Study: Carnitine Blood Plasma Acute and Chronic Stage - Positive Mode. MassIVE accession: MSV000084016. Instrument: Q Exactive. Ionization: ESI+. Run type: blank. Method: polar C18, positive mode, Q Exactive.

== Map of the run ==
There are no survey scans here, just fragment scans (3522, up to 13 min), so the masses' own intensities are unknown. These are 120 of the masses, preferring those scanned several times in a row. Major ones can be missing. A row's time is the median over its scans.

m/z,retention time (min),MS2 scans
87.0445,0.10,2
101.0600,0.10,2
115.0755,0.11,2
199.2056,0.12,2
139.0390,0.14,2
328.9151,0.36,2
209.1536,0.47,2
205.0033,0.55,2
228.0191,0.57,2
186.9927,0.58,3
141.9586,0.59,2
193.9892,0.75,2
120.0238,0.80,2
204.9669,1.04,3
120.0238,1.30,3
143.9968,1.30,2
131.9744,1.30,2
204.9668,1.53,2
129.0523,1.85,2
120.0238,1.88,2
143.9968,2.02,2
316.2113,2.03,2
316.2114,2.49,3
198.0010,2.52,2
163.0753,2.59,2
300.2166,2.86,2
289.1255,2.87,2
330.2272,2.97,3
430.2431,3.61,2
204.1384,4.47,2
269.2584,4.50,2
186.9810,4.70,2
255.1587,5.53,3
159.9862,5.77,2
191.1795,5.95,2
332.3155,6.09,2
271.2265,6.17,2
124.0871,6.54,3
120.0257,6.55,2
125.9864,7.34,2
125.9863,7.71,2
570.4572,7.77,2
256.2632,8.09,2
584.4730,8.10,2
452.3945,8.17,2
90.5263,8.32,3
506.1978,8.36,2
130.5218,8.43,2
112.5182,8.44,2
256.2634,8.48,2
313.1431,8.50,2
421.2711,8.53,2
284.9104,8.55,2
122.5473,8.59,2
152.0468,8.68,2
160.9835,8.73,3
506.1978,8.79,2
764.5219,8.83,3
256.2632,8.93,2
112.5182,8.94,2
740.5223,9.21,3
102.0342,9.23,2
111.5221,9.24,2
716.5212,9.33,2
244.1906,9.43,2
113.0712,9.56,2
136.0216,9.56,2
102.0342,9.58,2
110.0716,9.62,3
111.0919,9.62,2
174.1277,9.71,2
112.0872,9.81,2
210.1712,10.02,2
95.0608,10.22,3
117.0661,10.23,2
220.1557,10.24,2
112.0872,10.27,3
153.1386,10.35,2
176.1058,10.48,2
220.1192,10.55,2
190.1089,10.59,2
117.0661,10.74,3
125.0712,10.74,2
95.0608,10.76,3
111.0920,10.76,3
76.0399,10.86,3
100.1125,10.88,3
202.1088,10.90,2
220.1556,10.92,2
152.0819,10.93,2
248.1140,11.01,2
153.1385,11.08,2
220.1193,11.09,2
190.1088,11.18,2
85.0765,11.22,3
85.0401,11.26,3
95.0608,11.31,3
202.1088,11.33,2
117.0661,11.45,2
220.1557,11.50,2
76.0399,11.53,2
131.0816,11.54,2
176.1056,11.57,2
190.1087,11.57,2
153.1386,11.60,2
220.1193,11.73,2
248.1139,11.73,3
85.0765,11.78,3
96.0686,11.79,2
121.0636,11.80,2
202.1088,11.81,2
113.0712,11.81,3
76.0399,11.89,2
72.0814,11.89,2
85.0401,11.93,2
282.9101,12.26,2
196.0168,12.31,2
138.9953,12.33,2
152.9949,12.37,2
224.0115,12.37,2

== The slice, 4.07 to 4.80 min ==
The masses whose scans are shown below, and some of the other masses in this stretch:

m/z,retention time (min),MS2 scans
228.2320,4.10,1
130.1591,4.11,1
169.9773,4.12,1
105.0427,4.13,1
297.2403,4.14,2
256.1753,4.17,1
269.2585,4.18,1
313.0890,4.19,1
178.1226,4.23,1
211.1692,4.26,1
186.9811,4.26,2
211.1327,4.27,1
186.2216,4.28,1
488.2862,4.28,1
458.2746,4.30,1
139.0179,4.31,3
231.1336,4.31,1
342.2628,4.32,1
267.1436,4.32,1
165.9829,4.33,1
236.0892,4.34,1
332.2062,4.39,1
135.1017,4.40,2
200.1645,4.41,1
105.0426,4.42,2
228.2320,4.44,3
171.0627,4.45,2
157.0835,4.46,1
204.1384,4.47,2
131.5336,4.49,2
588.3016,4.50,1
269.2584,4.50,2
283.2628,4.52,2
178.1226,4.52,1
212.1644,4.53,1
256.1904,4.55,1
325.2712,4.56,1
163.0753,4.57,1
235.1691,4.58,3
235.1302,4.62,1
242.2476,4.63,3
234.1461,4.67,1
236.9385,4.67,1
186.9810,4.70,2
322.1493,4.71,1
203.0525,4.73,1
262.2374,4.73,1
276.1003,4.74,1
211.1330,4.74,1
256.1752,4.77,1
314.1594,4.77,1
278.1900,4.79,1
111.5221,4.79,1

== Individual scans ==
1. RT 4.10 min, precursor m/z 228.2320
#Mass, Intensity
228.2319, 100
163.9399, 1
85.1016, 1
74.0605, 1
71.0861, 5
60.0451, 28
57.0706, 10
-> Ion C14H30NO+, likely [M+H]+ of C14H29NO; structure open. Confidence 0.94.
Candidates for C14H29NO [M+H]+, with the chance of each:
  N-dodecylacetamide, CCCCCCCCCCCCNC(C)=O: 48%
  not listed: 52%
Fragment ions:
  m/z 228.2319 C14H30NO+ precursor
  m/z 85.1016 C6H13+
  m/z 71.0861 C5H11+
  m/z 60.0451 C2H6NO+
  m/z 57.0706 C4H9+

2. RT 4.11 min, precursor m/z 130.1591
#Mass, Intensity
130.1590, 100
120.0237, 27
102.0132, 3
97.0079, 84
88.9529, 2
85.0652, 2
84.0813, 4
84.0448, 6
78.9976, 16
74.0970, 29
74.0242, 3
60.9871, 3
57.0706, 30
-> Best ion formula, uncertain: C8H20N+.

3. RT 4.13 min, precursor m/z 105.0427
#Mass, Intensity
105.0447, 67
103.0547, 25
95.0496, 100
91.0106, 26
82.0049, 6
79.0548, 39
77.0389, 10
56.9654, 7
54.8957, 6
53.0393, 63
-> Small ions: 53.0393 C4H5+.

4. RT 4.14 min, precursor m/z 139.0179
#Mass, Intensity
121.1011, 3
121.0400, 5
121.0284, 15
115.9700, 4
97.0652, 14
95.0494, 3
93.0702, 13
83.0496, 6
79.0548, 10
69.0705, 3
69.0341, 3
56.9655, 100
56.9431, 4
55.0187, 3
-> Likely calcium adduct ion: CaC4H7N2O+. This scan alone may not settle the call. Confidence 0.77.

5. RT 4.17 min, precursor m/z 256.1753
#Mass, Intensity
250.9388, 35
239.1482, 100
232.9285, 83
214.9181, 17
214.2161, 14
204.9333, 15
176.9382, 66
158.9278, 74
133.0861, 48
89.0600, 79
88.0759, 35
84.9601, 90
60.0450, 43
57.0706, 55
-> The ion is C10H26NO6+.

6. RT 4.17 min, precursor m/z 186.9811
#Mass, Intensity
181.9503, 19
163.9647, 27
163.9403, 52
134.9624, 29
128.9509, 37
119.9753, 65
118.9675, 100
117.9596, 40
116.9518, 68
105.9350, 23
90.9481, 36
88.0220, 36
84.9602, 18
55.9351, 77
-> Likely inorganic or metal-containing ion. Confidence 0.80.

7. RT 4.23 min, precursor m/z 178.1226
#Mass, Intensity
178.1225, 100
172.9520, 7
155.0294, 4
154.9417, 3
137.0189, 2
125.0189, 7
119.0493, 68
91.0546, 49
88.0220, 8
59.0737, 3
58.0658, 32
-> The ion is C11H16NO+. Confidence 1.00.
Candidates for C11H16NO [M]+, with the chance of each:
  (3-formylphenyl)methyl-trimethylazanium, C[N+](C)(C)Cc1cccc(C=O)c1: 34%
  (2-formylphenyl)methyl-trimethylazanium, C[N+](C)(C)Cc1ccccc1C=O: 27%
  trimethyl(phenacyl)azanium, C[N+](C)(C)CC(=O)c1ccccc1: 16%
  (4-formylphenyl)methyl-trimethylazanium, C[N+](C)(C)Cc1ccc(C=O)cc1: 4%
  not listed: 19%
Fragment ions:
  m/z 178.1225 C11H16NO+ precursor
  m/z 119.0493 C8H7O+ (loss of C3H9N)
  m/z 91.0546 C7H7+ (loss of C4H9NO)
  m/z 58.0658 C3H8N+

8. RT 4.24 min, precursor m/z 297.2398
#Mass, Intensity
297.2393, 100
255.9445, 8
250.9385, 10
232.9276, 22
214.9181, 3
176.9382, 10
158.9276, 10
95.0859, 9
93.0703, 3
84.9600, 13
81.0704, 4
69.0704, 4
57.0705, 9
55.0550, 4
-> Small ions: 95.0859 C7H11+, 93.0703 C7H9+, 81.0704 C6H9+, 69.0704 C5H9+, 57.0705 C4H9+, 55.0550 C4H7+.

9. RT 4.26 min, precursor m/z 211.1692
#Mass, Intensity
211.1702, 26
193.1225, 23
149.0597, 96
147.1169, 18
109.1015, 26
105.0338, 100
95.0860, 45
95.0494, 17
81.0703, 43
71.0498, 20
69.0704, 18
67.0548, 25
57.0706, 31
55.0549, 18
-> Ion C13H23O2+, likely [M+H]+ of C13H22O2; structure open. Confidence 0.81.
Fragment ions:
  m/z 211.1702 C13H23O2+ precursor
  m/z 147.1169 C11H15+
  m/z 109.1015 C8H13+
  m/z 95.0860 C7H11+
  m/z 95.0494 C6H7O+
  m/z 81.0703 C6H9+
  m/z 71.0498 C4H7O+
  m/z 69.0704 C5H9+
  m/z 67.0548 C5H7+
  m/z 57.0706 C4H9+
  m/z 55.0549 C4H7+

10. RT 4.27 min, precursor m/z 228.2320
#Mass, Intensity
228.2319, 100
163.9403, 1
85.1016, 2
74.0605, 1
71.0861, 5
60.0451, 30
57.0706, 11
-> Ion C14H30NO+, likely [M+H]+ of C14H29NO; structure open. Confidence 0.94.
Candidates for C14H29NO [M+H]+, with the chance of each:
  N-dodecylacetamide, CCCCCCCCCCCCNC(C)=O: 48%
  not listed: 52%
Fragment ions:
  m/z 228.2319 C14H30NO+ precursor
  m/z 85.1016 C6H13+
  m/z 71.0861 C5H11+
  m/z 60.0451 C2H6NO+
  m/z 57.0706 C4H9+

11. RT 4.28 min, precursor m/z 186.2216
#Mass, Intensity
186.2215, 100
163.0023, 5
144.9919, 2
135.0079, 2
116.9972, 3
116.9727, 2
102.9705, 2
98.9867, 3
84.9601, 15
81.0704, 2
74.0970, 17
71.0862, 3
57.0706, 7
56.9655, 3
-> Best ion formula, uncertain: C12H28N+.

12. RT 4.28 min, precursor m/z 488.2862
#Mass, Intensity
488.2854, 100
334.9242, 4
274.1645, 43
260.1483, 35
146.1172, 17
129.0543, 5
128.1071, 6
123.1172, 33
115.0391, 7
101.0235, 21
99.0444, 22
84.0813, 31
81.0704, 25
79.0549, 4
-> Best ion formula, uncertain: C24H42NO9+. Confidence 0.51.
Fragment ions:
  m/z 488.2854 C24H42NO9+ precursor
  m/z 274.1645 C13H24NO5+
  m/z 146.1172 C7H16NO2+
  m/z 129.0543 C6H9O3+
  m/z 128.1071 C7H14NO+
  m/z 123.1172 C9H15+
  m/z 115.0391 C5H7O3+
  m/z 101.0235 C4H5O3+
  m/z 99.0444 C5H7O2+
  m/z 84.0813 C5H10N+
  m/z 81.0704 C6H9+
  m/z 79.0549 C6H7+

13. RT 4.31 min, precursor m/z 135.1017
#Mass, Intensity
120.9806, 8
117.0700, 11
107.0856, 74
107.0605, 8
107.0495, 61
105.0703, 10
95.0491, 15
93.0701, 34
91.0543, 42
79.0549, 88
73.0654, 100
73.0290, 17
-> Likely 2-(2-Ethoxyethoxy)ethanol, CCOCCOCCO (C6H14O3, [M+H]+).

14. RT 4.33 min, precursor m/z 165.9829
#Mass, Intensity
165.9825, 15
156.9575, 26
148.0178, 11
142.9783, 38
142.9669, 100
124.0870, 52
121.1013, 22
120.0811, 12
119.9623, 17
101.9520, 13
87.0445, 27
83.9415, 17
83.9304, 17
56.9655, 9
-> Not annotated.

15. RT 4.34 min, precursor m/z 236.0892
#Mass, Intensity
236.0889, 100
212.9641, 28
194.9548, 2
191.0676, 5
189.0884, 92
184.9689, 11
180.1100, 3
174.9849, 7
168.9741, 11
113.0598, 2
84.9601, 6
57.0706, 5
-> Ion C10H15NNaO4+, likely [M+Na]+ of C10H15NO4; structure open.

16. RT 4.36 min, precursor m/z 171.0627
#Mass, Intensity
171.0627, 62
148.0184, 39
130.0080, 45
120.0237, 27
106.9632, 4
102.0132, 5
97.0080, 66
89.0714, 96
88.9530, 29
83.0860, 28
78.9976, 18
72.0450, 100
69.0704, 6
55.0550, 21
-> Best ion formula, uncertain: C6H12NaO4+. The call may need more than this one scan. Some main peaks are unassigned, so the spectrum may be mixed.

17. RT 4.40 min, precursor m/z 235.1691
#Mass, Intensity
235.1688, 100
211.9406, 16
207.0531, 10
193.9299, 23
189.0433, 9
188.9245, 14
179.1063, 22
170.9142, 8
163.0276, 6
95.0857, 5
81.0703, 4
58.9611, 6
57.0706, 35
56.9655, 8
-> Ion C15H23O2+, likely [M+H]+ of C15H22O2; structure open.

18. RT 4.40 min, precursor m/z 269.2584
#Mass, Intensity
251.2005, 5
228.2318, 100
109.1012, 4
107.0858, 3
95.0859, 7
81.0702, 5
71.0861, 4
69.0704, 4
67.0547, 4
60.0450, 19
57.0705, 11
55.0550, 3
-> The ion is C16H33N2O+. Another ion of the same compound would help confirm this. Confidence 0.97.
Fragment ions:
  m/z 228.2318 C14H30NO+ (loss of C2H3N)
  m/z 95.0859 C7H11+
  m/z 81.0702 C6H9+
  m/z 71.0861 C5H11+
  m/z 67.0547 C5H7+
  m/z 60.0450 C2H6NO+
  m/z 57.0705 C4H9+

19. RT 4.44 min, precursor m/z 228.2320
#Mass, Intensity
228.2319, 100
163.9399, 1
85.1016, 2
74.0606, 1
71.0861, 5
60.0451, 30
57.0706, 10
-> The ion is C14H30NO+. Confidence 1.00.
Fragment ions:
  m/z 228.2319 C14H30NO+ precursor
  m/z 85.1016 C6H13+
  m/z 71.0861 C5H11+
  m/z 60.0451 C2H6NO+
  m/z 57.0706 C4H9+

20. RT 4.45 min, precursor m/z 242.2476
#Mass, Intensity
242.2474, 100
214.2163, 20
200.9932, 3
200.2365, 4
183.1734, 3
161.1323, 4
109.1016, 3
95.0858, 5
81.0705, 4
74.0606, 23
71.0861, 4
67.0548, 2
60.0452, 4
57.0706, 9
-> Ion C15H32NO+, likely [M+H]+ of C15H31NO; structure open. Confidence 0.87.
Fragment ions:
  m/z 242.2474 C15H32NO+ precursor
  m/z 214.2163 C13H28NO+ (loss of C2H4)
  m/z 109.1016 C8H13+
  m/z 95.0858 C7H11+
  m/z 81.0705 C6H9+
  m/z 74.0606 C3H8NO+
  m/z 71.0861 C5H11+
  m/z 67.0548 C5H7+
  m/z 60.0452 C2H6NO+
  m/z 57.0706 C4H9+

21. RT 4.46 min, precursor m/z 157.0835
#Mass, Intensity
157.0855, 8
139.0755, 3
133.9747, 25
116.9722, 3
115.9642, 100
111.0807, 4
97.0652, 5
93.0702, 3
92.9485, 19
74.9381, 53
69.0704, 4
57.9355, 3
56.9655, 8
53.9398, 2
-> The ion is C6H14NaO3+. Another ion of the same compound would help confirm this. Some main peaks are unassigned, so the spectrum may be mixed.

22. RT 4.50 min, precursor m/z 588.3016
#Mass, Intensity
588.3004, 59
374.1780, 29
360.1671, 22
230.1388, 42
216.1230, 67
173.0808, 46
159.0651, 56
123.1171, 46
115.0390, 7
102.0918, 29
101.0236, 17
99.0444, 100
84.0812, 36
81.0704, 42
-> Best ion formula, uncertain: C28H46NO12+. Confidence 0.79.
Candidates for C28H42O12 [M+NH4]+, with the chance of each:
  C=CC(=O)OCCOC(=O)C(=O)OC(C)(C)C(C)(C)CCOC(C)(C)C(=O)C(=O)OC(C)(C)CCOC(=O)C=C: 13%
  C=CC(=O)OCCCOCCC(COCCCOC(=O)C=C)(COCCOC(=O)C=C)COCCOC(=O)C=C: 6%
  not listed: 81%
Fragment ions:
  m/z 588.3004 C28H46NO12+ precursor
  m/z 360.1671 C16H26NO8+
  m/z 230.1388 C11H20NO4+
  m/z 216.1230 C10H18NO4+
  m/z 173.0808 C8H13O4+
  m/z 159.0651 C7H11O4+
  m/z 123.1171 C9H15+
  m/z 115.0390 C5H7O3+
  m/z 102.0918 C5H12NO+
  m/z 101.0236 C4H5O3+
  m/z 99.0444 C5H7O2+
  m/z 84.0812 C5H10N+
  m/z 81.0704 C6H9+

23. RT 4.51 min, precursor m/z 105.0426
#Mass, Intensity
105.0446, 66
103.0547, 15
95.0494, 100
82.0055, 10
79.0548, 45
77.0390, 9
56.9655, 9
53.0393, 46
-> Small ions: 53.0393 C4H5+.

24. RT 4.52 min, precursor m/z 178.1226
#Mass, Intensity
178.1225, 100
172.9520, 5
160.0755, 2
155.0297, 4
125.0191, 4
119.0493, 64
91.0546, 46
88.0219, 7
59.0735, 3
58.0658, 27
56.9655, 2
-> The ion is C11H16NO+. Confidence 1.00.
Candidates for C11H16NO [M]+, with the chance of each:
  (3-formylphenyl)methyl-trimethylazanium, C[N+](C)(C)Cc1cccc(C=O)c1: 34%
  (2-formylphenyl)methyl-trimethylazanium, C[N+](C)(C)Cc1ccccc1C=O: 27%
  trimethyl(phenacyl)azanium, C[N+](C)(C)CC(=O)c1ccccc1: 16%
  (4-formylphenyl)methyl-trimethylazanium, C[N+](C)(C)Cc1ccc(C=O)cc1: 4%
  not listed: 19%
Fragment ions:
  m/z 178.1225 C11H16NO+ precursor
  m/z 119.0493 C8H7O+ (loss of C3H9N)
  m/z 91.0546 C7H7+ (loss of C4H9NO)
  m/z 58.0658 C3H8N+

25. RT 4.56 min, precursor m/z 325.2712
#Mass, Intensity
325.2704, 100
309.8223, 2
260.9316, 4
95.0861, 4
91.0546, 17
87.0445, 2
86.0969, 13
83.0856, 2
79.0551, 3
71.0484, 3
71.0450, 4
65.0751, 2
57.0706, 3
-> Small ions: 95.0861 C7H11+, 91.0546 C7H7+, 87.0445 C4H7O2+, 86.0969 C5H12N+, 83.0856 C6H11+, 79.0551 C6H7+, 57.0706 C4H9+.

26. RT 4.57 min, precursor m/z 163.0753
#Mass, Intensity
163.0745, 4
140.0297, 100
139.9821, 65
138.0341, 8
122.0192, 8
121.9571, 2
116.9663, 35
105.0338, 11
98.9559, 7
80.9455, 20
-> Best ion formula, uncertain: C10H11O2+. Some main peaks are unassigned, so the spectrum may be mixed.

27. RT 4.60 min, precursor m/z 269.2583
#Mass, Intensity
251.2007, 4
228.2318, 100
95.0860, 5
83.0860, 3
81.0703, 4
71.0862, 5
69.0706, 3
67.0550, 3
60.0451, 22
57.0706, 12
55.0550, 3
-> The ion is C16H33N2O+. Another ion of the same compound would help confirm this. Confidence 0.95.
Fragment ions:
  m/z 228.2318 C14H30NO+ (loss of C2H3N)
  m/z 95.0860 C7H11+
  m/z 81.0703 C6H9+
  m/z 71.0862 C5H11+
  m/z 60.0451 C2H6NO+
  m/z 57.0706 C4H9+

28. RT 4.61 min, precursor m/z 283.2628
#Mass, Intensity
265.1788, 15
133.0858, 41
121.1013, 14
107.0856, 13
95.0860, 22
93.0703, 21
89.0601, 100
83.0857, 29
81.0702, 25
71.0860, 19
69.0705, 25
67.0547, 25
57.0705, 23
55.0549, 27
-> The ion is C18H35O2+. Confidence 1.00.
Fragment ions:
  m/z 121.1013 C9H13+
  m/z 107.0856 C8H11+
  m/z 95.0860 C7H11+
  m/z 93.0703 C7H9+
  m/z 83.0857 C6H11+
  m/z 81.0702 C6H9+
  m/z 71.0860 C5H11+
  m/z 69.0705 C5H9+
  m/z 67.0547 C5H7+
  m/z 57.0705 C4H9+
  m/z 55.0549 C4H7+

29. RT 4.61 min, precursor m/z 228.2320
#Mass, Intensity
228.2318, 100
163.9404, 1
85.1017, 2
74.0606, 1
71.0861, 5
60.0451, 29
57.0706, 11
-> The ion is C14H30NO+. Confidence 1.00.
Fragment ions:
  m/z 228.2318 C14H30NO+ precursor
  m/z 85.1017 C6H13+
  m/z 71.0861 C5H11+
  m/z 60.0451 C2H6NO+
  m/z 57.0706 C4H9+

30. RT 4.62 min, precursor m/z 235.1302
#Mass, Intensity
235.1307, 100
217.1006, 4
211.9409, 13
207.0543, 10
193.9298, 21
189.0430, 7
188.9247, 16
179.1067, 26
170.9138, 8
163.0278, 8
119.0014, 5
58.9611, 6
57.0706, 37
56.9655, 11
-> Best ion formula, uncertain: C12H20NaO3+. Another ion of the same compound would help confirm this.

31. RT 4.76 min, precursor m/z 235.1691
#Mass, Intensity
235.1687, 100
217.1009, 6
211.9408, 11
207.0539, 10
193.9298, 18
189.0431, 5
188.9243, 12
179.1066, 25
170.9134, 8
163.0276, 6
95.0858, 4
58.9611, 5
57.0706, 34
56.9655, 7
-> Ion C15H23O2+, likely [M+H]+ of C15H22O2; structure open.

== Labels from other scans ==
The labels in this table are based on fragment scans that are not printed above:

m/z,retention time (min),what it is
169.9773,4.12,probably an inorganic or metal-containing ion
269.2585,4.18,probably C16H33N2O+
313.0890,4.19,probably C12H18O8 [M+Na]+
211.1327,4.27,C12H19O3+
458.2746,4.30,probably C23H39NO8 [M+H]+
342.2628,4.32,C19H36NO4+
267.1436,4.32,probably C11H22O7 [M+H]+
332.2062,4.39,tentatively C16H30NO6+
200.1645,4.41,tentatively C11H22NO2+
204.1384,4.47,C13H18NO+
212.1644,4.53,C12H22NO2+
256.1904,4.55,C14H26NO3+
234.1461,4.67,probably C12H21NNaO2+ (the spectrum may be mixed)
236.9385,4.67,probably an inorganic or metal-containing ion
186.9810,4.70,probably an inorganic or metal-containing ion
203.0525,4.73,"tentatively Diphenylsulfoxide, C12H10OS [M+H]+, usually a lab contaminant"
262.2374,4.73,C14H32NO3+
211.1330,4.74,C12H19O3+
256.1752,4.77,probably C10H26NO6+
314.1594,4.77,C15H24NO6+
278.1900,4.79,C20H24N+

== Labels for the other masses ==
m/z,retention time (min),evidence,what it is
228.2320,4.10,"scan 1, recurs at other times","probably C14H29NO [M+H]+ (perhaps background, or a peak's tail)"
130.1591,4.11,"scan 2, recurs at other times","tentatively C8H20N+ (perhaps background, or a peak's tail)"
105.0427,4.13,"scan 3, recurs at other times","unlabelled (perhaps background, or a peak's tail)"
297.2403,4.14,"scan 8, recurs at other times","unlabelled (perhaps background, or a peak's tail)"
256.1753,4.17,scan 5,probably C10H26NO6+
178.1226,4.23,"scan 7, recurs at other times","C11H16NO+ (perhaps background, or a peak's tail)"
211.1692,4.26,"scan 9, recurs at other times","probably C13H22O2 [M+H]+ (perhaps background, or a peak's tail)"
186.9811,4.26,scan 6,probably an inorganic or metal-containing ion
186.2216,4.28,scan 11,tentatively C12H28N+
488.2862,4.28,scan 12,tentatively C24H42NO9+
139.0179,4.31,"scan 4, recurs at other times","probably a calcium adduct ion (perhaps background, or a peak's tail)"
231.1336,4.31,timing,probably [M+NH4]+ of the molecule that gives 236.0892 (C10H15NO4)
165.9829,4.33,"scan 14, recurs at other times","unlabelled (perhaps background, or a peak's tail)"
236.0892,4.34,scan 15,probably C10H15NO4 [M+Na]+
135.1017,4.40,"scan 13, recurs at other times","likely 2-(2-Ethoxyethoxy)ethanol, C6H14O3 [M+H]+, usually a lab contaminant (perhaps background, or a peak's tail)"
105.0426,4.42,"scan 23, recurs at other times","unlabelled (perhaps background, or a peak's tail)"
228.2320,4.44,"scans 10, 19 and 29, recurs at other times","probably C14H29NO [M+H]+ (perhaps background, or a peak's tail)"
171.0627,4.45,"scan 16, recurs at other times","tentatively C6H12NaO4+ (the spectrum may be mixed) (perhaps background, or a peak's tail)"
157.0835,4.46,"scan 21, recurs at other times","probably C6H14NaO3+ (the spectrum may be mixed) (perhaps background, or a peak's tail)"
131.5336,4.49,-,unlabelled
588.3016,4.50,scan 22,tentatively C28H46NO12+
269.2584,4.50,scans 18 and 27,probably C16H33N2O+
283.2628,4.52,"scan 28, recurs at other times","C18H35O2+ (perhaps background, or a peak's tail)"
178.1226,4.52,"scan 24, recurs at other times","C11H16NO+ (perhaps background, or a peak's tail)"
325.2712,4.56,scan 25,unlabelled
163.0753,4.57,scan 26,tentatively C10H11O2+ (the spectrum may be mixed)
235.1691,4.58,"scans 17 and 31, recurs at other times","probably C15H22O2 [M+H]+ (perhaps background, or a peak's tail)"
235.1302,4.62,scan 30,tentatively C12H20NaO3+
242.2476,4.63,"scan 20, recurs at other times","probably C15H31NO [M+H]+ (perhaps background, or a peak's tail)"
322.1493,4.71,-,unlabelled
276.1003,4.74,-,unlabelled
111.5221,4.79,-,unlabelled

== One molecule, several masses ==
- At 4.34 min, 2 masses probably come from one molecule, C10H15NO4: 236.0892 [M+Na]+ and 231.1336 [M+NH4]+.